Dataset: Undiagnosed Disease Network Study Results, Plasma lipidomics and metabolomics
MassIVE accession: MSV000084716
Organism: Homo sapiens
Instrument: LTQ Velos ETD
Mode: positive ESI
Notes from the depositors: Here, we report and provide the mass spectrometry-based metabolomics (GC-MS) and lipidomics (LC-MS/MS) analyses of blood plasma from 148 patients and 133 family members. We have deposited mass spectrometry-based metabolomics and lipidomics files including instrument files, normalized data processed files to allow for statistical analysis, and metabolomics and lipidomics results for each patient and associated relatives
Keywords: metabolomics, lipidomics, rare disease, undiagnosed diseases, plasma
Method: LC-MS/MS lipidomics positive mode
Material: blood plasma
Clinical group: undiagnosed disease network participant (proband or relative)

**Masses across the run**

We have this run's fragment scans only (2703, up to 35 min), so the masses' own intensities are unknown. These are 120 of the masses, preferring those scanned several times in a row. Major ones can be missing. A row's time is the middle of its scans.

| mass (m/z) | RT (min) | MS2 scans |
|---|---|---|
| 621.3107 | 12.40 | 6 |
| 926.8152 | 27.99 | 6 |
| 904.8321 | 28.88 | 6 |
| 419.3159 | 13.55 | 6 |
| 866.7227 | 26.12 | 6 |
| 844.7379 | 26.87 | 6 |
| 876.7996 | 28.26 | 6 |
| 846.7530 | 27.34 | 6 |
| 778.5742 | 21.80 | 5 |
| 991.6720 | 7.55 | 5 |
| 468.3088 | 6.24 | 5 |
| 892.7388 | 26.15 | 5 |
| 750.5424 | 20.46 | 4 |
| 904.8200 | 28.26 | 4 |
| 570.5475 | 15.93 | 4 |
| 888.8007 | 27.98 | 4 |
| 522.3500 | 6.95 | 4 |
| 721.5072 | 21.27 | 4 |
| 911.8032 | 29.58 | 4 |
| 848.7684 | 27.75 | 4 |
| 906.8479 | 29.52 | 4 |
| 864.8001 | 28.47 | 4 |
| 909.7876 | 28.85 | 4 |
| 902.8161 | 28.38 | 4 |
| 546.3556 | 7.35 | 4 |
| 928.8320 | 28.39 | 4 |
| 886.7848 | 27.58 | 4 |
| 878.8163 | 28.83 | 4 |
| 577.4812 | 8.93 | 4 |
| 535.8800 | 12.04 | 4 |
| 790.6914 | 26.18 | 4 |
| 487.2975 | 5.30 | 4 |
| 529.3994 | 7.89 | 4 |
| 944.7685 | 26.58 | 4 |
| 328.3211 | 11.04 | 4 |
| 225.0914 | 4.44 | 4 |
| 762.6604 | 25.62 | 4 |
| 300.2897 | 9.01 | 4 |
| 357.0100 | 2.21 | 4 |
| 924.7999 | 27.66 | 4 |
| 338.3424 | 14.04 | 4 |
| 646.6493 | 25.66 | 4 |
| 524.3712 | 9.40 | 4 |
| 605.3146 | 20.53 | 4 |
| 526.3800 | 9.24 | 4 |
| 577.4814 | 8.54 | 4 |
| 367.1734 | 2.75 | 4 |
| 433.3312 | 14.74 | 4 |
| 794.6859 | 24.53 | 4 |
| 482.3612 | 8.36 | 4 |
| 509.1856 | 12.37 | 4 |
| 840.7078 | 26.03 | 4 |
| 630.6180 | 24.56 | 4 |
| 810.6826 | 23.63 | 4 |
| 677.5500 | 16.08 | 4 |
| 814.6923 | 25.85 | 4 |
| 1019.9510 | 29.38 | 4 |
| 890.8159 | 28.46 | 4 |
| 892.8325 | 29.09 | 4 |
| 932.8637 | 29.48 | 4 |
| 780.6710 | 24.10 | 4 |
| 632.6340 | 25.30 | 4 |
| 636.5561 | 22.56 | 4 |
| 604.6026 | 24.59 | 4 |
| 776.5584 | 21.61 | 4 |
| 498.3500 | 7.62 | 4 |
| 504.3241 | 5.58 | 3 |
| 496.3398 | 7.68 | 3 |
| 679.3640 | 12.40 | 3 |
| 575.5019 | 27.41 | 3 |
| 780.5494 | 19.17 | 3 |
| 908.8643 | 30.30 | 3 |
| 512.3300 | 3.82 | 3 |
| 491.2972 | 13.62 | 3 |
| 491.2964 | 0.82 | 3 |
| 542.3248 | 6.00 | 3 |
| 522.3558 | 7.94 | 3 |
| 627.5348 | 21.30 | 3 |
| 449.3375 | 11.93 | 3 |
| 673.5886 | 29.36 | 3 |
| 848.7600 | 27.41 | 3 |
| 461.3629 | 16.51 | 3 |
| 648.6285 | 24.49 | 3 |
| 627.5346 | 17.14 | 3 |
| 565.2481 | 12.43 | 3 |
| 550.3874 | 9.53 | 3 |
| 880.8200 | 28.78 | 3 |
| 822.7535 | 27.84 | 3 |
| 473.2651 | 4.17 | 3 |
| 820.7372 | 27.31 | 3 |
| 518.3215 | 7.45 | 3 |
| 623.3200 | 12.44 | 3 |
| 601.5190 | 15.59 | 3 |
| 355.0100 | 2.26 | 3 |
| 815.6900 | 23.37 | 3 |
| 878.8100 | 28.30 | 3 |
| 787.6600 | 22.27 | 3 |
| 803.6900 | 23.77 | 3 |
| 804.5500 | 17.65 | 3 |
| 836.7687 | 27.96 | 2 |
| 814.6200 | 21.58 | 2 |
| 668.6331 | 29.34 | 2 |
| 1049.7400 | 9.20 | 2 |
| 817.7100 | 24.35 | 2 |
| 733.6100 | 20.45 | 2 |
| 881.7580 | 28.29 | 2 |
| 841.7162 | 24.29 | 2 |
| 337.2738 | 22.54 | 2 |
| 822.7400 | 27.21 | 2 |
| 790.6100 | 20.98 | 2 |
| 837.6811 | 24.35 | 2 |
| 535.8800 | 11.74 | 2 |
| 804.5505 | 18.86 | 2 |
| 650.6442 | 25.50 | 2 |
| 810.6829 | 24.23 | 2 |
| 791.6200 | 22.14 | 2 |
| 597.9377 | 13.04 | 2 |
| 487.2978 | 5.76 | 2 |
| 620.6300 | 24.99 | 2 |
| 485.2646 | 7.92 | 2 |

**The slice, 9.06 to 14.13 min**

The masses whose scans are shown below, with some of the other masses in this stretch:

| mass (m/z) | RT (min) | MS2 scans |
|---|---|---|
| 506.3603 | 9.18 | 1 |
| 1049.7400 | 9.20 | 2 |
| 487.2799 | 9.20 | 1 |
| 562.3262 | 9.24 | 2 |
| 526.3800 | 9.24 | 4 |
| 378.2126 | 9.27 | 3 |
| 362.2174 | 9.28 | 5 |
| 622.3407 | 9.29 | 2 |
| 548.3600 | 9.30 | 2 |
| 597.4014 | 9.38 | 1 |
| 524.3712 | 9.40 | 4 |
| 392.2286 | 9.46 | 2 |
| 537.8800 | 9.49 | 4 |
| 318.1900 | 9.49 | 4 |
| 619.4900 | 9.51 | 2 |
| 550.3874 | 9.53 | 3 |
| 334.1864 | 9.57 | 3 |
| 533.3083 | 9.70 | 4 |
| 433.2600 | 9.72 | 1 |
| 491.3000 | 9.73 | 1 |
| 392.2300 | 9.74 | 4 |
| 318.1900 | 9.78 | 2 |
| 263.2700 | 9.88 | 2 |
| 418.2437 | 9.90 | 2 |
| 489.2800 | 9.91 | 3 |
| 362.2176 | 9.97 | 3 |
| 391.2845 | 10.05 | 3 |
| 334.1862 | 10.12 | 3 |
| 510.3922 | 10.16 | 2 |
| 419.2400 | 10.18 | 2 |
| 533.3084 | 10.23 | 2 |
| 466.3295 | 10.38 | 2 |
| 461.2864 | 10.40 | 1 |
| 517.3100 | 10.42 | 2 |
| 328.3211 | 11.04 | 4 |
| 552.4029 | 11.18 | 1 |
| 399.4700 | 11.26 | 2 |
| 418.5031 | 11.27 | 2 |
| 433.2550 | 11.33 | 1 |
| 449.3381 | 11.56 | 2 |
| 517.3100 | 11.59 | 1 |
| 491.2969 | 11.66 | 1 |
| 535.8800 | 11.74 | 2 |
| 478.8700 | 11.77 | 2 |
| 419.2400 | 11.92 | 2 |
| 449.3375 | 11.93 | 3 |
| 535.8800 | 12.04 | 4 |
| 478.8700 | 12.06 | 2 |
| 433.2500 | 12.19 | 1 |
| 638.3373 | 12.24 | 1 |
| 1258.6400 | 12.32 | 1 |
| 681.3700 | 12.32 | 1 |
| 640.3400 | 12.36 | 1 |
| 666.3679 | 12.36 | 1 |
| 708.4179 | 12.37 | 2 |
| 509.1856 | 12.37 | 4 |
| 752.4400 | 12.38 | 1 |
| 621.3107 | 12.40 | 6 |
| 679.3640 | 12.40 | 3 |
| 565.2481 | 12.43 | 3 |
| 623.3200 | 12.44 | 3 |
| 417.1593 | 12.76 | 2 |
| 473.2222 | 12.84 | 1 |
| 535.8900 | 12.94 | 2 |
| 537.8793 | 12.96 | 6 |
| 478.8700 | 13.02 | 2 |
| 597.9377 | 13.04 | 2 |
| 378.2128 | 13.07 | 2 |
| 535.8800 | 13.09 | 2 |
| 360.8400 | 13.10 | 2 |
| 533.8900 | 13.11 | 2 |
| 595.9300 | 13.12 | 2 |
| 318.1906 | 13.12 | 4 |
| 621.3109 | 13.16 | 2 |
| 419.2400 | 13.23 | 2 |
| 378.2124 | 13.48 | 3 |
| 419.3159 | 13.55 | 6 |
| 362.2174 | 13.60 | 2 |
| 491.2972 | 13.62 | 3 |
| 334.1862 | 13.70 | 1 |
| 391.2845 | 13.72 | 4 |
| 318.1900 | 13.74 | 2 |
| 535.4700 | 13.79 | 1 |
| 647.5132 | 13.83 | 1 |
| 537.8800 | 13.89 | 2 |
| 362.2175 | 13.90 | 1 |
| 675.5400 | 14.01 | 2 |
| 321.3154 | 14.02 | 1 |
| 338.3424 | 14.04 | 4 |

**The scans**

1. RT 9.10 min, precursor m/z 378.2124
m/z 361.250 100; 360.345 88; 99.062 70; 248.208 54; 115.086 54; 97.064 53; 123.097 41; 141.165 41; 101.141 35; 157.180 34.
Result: Low-mass fragments fit 115.086 C5H11N2O+.

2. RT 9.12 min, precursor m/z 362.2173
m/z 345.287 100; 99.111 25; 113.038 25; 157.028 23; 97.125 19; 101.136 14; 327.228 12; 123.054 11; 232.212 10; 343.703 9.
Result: Composition C17H32NO7+; not identified further. This scan alone may not settle the call.

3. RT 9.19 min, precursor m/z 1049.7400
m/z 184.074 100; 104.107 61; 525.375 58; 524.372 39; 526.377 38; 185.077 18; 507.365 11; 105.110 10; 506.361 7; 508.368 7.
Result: Ion formula probably C52H109N2O14P2+. What was isolated is the M+2 isotope of that ion. Confidence 0.60.

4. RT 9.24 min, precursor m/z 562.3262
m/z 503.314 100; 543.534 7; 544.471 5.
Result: Tentatively the lipid LPC 18:0 (C26H54NO7P, [M+K]+). This scan alone may not settle the call. Confidence 0.53.

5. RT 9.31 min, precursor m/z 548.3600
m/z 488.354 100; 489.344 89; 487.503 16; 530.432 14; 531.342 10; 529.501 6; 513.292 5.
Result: Ion formula probably C26H54NNaO7P+. What was isolated is the M+2 isotope of that ion.

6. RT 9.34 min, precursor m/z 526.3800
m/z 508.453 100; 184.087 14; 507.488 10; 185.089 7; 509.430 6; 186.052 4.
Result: Ion formula probably C26H55NO7P+. What was isolated is the M+2 isotope of that ion.

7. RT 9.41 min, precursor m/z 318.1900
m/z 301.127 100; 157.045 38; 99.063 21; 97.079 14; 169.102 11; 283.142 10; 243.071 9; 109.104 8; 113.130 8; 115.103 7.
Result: Ion formula probably C15H28NO6+. This scan alone may not settle the call. Some main peaks are unassigned, so the spectrum may be mixed.

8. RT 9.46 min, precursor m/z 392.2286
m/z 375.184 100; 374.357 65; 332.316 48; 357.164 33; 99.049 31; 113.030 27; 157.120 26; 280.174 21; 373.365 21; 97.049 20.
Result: Ion formula probably C18H34NO8+. This scan alone may not settle the call.

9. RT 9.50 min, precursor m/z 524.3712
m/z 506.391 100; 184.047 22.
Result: Ion formula probably C26H55NO7P+. This scan alone may not settle the call. Some main peaks are unassigned, so the spectrum may be mixed.

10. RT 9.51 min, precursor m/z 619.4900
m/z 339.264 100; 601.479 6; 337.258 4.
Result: Tentative formulas, best first: C33H67N2O8+ 0.37; C36H68NaO6+ 0.09.

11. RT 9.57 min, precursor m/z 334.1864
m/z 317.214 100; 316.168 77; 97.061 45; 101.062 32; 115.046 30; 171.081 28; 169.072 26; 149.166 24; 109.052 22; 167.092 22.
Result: Not annotated.

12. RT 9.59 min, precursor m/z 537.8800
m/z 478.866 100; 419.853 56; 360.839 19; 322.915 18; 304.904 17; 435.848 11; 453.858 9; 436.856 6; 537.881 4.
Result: Reads as inorganic or metal-containing ion. Confidence 0.80.

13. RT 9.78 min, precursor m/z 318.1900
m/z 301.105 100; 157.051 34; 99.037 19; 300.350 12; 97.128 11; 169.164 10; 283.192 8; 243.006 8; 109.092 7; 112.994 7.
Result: Composition C15H28NO6+; not identified further. This scan alone may not settle the call. Some main peaks are unassigned, so the spectrum may be mixed.

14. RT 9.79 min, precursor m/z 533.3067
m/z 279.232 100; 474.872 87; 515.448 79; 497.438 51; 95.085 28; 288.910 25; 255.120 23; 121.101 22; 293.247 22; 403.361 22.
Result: Ion formula probably C28H46NaO8+. This scan alone may not settle the call.

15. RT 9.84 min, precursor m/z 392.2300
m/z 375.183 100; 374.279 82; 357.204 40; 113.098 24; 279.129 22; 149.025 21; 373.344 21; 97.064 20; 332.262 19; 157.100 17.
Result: Ion formula probably C18H34NO8+. This scan alone may not settle the call.

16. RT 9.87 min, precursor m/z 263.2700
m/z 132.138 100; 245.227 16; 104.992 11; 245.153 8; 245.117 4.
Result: Ion formula probably C14H35N2O2+. Confidence 0.74.
Peak assignments:
- 132.138 C7H18NO+ (loss of C7H17NO)

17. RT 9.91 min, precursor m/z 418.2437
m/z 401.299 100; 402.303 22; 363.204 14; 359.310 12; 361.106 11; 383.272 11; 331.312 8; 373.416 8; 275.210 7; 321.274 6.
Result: Ion formula probably C20H36NO8+. This scan alone may not settle the call. Some main peaks are unassigned, so the spectrum may be mixed.

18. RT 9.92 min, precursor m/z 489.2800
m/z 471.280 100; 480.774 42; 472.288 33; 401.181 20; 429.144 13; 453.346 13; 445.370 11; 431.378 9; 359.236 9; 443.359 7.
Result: Ion formula probably C26H42NaO7+. This scan alone may not settle the call.

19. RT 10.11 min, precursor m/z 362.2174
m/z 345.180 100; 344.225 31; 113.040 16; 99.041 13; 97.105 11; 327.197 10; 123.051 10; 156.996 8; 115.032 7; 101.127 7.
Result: Composition C17H32NO7+; not identified further. This scan alone may not settle the call.

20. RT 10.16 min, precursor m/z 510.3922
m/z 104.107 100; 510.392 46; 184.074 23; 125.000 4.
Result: Likely the lipid LPC O-18:0 (C26H56NO6P, [M+H]+). Confidence 0.76.
Peak assignments:
- 510.392 C26H57NO6P+ precursor
- 184.074 C5H15NO4P+
- 125.000 C2H6O4P+
- 104.107 C5H14NO+

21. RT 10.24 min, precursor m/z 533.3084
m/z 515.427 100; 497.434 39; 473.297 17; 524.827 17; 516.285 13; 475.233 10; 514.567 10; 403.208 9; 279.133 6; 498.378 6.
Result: Ion formula probably C28H46NaO8+. This scan alone may not settle the call.

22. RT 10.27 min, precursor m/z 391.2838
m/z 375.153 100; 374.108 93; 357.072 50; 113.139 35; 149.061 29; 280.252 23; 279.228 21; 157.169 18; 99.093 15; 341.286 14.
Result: Ion formula probably C24H39O4+.

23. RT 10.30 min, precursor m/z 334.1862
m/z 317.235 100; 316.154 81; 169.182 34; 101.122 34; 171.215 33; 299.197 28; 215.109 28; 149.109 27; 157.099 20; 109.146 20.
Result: Ion formula probably C15H28NO7+. This scan alone may not settle the call.

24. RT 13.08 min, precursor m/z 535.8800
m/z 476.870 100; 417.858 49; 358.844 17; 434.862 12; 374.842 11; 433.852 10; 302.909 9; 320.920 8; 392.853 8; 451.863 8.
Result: Reads as inorganic or metal-containing ion. Confidence 0.80.

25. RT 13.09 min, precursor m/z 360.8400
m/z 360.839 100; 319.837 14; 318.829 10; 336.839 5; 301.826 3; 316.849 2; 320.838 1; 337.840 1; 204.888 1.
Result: Reads as inorganic or metal-containing ion. Confidence 0.80.

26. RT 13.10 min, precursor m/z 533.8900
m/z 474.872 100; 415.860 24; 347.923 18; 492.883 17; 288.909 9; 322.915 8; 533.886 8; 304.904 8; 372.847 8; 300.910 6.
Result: Reads as inorganic or metal-containing ion. Confidence 0.80.

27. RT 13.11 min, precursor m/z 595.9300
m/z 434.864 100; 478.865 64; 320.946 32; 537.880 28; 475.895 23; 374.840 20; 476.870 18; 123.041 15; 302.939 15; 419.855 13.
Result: Reads as inorganic or metal-containing ion. Confidence 0.65.

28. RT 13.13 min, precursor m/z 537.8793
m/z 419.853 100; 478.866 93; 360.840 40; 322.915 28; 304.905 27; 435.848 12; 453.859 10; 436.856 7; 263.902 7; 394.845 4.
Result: Reads as inorganic or metal-containing ion. Confidence 0.80.

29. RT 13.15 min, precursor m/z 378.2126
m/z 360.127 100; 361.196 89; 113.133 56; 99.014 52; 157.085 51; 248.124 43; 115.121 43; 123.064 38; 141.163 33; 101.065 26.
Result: Ion formula probably C17H32NO8+. This scan alone may not settle the call.

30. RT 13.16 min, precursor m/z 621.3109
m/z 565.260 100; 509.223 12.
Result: Composition C33H51O7P2+; not identified further. This scan alone may not settle the call.

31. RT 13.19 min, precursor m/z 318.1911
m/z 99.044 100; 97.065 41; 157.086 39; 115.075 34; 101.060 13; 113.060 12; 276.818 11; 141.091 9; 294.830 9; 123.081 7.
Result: Ion C15H28NO6+, likely [M+NH4]+ of C15H24O6; structure open. Confidence 0.86.
Chance of each structure for C15H24O6 [M+NH4]+:
- CC=COC1C(C2COC(C)(C)O2)OC2OC(C)(C)OC21, p=11%
- something else, p=89%
Peak assignments:
- 157.086 C8H13O3+ (loss of C7H15NO3)
- 141.091 C8H13O2+ (loss of C7H15NO4)
- 123.081 C8H11O+ (loss of C7H17NO5)
- 115.075 C6H11O2+
- 113.060 C6H9O2+
- 101.060 C5H9O2+
- 99.044 C5H7O2+
- 97.065 C6H9O+

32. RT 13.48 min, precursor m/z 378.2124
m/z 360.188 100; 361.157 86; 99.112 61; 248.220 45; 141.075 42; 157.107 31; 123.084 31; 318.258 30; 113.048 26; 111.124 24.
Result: Ion formula probably C17H32NO8+. This scan alone may not settle the call.

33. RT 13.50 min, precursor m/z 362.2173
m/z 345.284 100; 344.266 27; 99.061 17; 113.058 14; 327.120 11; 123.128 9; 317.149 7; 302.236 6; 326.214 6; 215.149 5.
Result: Composition C17H32NO7+; not identified further. This scan alone may not settle the call.

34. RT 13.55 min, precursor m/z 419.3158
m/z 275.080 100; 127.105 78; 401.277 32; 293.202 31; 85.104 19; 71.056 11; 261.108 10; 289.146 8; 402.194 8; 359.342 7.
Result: Composition C26H43O4+; not identified further. This scan alone may not settle the call. Some main peaks are unassigned, so the spectrum may be mixed.

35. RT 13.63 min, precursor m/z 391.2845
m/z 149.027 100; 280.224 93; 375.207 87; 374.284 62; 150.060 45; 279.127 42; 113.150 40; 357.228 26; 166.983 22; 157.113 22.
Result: Ion formula probably C24H39O4+. Some main peaks are unassigned, so the spectrum may be mixed.

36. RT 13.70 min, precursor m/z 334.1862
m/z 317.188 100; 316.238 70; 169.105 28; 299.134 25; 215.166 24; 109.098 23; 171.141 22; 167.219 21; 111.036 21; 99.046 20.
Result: Composition C15H28NO7+; not identified further. This scan alone may not settle the call.

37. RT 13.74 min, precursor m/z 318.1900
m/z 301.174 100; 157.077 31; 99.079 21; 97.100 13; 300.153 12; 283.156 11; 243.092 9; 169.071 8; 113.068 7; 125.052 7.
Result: Composition C15H28NO6+; not identified further. This scan alone may not settle the call. Some main peaks are unassigned, so the spectrum may be mixed.

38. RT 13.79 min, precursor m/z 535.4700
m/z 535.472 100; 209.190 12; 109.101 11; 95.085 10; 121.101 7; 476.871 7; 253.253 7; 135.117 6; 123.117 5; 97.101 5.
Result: Ion formula probably C34H63O4+.
Peak assignments:
- 535.472 C34H63O4+ precursor
- 253.253 C17H33O+
- 209.190 C14H25O+
- 135.117 C10H15+
- 123.117 C9H15+
- 121.101 C9H13+
- 109.101 C8H13+
- 97.101 C7H13+
- 95.085 C7H11+

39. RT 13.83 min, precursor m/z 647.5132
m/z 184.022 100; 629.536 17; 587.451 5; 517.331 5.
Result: Ion formula probably C35H72N2O6P+. This scan alone may not settle the call. Some main peaks are unassigned, so the spectrum may be mixed.

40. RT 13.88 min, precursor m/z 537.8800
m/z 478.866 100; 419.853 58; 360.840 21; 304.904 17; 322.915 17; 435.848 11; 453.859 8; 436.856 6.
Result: Reads as inorganic or metal-containing ion. Confidence 0.80.

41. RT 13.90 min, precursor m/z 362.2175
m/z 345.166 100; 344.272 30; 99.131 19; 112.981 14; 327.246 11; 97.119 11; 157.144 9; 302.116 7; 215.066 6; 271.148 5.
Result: Composition C17H32NO7+; not identified further. This scan alone may not settle the call.

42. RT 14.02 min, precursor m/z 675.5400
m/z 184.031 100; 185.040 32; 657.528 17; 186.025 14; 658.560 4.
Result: Likely the lipid SM 32:1;O2 (C37H75N2O6P, [M+H]+). This scan alone may not settle the call. Confidence 0.90.

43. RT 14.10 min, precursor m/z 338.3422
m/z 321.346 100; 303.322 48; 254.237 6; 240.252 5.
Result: Ion formula probably C22H44NO+. This scan alone may not settle the call. Some main peaks are unassigned, so the spectrum may be mixed.

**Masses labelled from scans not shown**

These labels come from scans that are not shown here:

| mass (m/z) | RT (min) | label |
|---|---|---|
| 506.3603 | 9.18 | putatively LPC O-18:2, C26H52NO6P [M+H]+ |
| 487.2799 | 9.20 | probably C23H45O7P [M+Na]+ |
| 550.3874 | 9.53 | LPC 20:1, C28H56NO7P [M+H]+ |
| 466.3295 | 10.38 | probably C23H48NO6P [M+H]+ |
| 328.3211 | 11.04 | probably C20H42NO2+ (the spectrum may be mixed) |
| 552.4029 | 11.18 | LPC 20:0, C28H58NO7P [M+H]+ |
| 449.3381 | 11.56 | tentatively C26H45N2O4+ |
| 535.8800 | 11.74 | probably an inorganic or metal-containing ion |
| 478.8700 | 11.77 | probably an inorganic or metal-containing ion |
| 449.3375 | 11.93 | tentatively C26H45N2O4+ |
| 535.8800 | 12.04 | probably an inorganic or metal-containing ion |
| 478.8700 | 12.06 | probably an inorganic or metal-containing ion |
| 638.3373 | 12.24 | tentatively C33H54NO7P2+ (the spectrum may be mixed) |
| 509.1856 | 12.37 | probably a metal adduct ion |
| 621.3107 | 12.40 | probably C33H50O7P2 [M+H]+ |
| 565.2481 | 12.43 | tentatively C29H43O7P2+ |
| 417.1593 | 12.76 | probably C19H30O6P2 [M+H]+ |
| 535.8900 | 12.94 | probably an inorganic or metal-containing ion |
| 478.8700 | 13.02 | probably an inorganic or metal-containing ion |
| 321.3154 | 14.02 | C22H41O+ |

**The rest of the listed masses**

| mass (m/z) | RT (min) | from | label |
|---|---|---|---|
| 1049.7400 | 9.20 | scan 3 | perhaps an isotope peak of C52H109N2O14P2+ |
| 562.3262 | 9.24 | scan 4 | tentatively LPC 18:0, C26H54NO7P [M+K]+ |
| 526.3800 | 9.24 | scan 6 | perhaps an isotope peak of C26H55NO7P+ |
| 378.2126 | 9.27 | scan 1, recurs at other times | unassigned (perhaps background, or a peak's tail) |
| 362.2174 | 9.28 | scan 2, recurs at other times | probably C17H32NO7+ (perhaps background, or a peak's tail) |
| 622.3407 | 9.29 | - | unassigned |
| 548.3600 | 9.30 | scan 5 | perhaps an isotope peak of C26H54NNaO7P+ |
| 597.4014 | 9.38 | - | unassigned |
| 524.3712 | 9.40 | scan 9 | tentatively C26H55NO7P+ (the spectrum may be mixed) |
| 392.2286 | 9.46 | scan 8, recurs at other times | tentatively C18H34NO8+ (perhaps background, or a peak's tail) |
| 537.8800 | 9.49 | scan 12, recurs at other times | probably an inorganic or metal-containing ion (perhaps background, or a peak's tail) |
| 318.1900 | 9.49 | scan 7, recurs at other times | tentatively C15H28NO6+ (the spectrum may be mixed) (perhaps background, or a peak's tail) |
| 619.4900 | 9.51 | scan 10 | unassigned |
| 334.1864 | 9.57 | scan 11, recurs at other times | unassigned (perhaps background, or a peak's tail) |
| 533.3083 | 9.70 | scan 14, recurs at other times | tentatively C28H46NaO8+ (perhaps background, or a peak's tail) |
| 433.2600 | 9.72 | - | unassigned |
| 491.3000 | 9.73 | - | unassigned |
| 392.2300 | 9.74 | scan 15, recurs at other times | tentatively C18H34NO8+ (perhaps background, or a peak's tail) |
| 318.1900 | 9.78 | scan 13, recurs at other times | probably C15H28NO6+ (the spectrum may be mixed) (perhaps background, or a peak's tail) |
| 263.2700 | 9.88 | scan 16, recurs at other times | tentatively C14H35N2O2+ (perhaps background, or a peak's tail) |
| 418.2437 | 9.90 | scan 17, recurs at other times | tentatively C20H36NO8+ (the spectrum may be mixed) (perhaps background, or a peak's tail) |
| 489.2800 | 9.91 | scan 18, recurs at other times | tentatively C26H42NaO7+ (perhaps background, or a peak's tail) |
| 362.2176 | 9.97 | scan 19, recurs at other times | probably C17H32NO7+ (perhaps background, or a peak's tail) |
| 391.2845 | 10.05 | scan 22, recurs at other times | tentatively C24H39O4+ (perhaps background, or a peak's tail) |
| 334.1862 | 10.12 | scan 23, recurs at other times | tentatively C15H28NO7+ (perhaps background, or a peak's tail) |
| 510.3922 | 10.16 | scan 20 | likely LPC O-18:0, C26H56NO6P [M+H]+ |
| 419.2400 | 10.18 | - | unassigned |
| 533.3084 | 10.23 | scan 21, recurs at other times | tentatively C28H46NaO8+ (perhaps background, or a peak's tail) |
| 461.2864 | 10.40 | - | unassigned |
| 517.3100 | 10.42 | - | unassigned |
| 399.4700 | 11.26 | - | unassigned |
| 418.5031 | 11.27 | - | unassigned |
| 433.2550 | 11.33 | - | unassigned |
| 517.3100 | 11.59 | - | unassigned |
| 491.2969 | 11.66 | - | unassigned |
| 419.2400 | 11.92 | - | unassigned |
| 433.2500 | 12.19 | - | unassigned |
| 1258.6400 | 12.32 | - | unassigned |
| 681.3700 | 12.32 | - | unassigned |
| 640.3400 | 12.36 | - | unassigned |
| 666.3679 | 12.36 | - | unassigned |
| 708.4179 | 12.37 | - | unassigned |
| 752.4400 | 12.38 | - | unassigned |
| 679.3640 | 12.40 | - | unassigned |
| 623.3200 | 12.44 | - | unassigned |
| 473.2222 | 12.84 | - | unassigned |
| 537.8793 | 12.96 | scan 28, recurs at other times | probably an inorganic or metal-containing ion (perhaps background, or a peak's tail) |
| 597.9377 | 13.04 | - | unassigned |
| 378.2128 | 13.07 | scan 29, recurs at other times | tentatively C17H32NO8+ (perhaps background, or a peak's tail) |
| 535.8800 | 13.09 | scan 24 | probably an inorganic or metal-containing ion |
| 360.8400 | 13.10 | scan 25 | probably an inorganic or metal-containing ion |
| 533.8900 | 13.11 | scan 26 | probably an inorganic or metal-containing ion |
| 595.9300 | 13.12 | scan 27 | probably an inorganic or metal-containing ion |
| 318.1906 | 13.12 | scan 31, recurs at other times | probably C15H24O6 [M+NH4]+ (perhaps background, or a peak's tail) |
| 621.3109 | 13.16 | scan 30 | probably C33H51O7P2+ |
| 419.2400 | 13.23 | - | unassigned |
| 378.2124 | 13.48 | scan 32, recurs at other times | tentatively C17H32NO8+ (perhaps background, or a peak's tail) |
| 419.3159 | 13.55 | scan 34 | probably C26H43O4+ (the spectrum may be mixed) |
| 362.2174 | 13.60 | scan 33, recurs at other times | probably C17H32NO7+ (perhaps background, or a peak's tail) |
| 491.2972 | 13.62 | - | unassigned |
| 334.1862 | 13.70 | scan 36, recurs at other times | probably C15H28NO7+ (perhaps background, or a peak's tail) |
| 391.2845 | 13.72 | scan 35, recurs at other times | tentatively C24H39O4+ (the spectrum may be mixed) (perhaps background, or a peak's tail) |
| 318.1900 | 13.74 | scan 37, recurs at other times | probably C15H28NO6+ (the spectrum may be mixed) (perhaps background, or a peak's tail) |
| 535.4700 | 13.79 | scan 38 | tentatively C34H63O4+ |
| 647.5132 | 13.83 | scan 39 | tentatively C35H72N2O6P+ (the spectrum may be mixed) |
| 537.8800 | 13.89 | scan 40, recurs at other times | probably an inorganic or metal-containing ion (perhaps background, or a peak's tail) |
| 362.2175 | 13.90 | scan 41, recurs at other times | probably C17H32NO7+ (perhaps background, or a peak's tail) |
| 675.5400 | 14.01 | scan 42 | likely SM 32:1;O2, C37H75N2O6P [M+H]+ |
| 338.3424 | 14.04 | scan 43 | tentatively C22H44NO+ (the spectrum may be mixed) |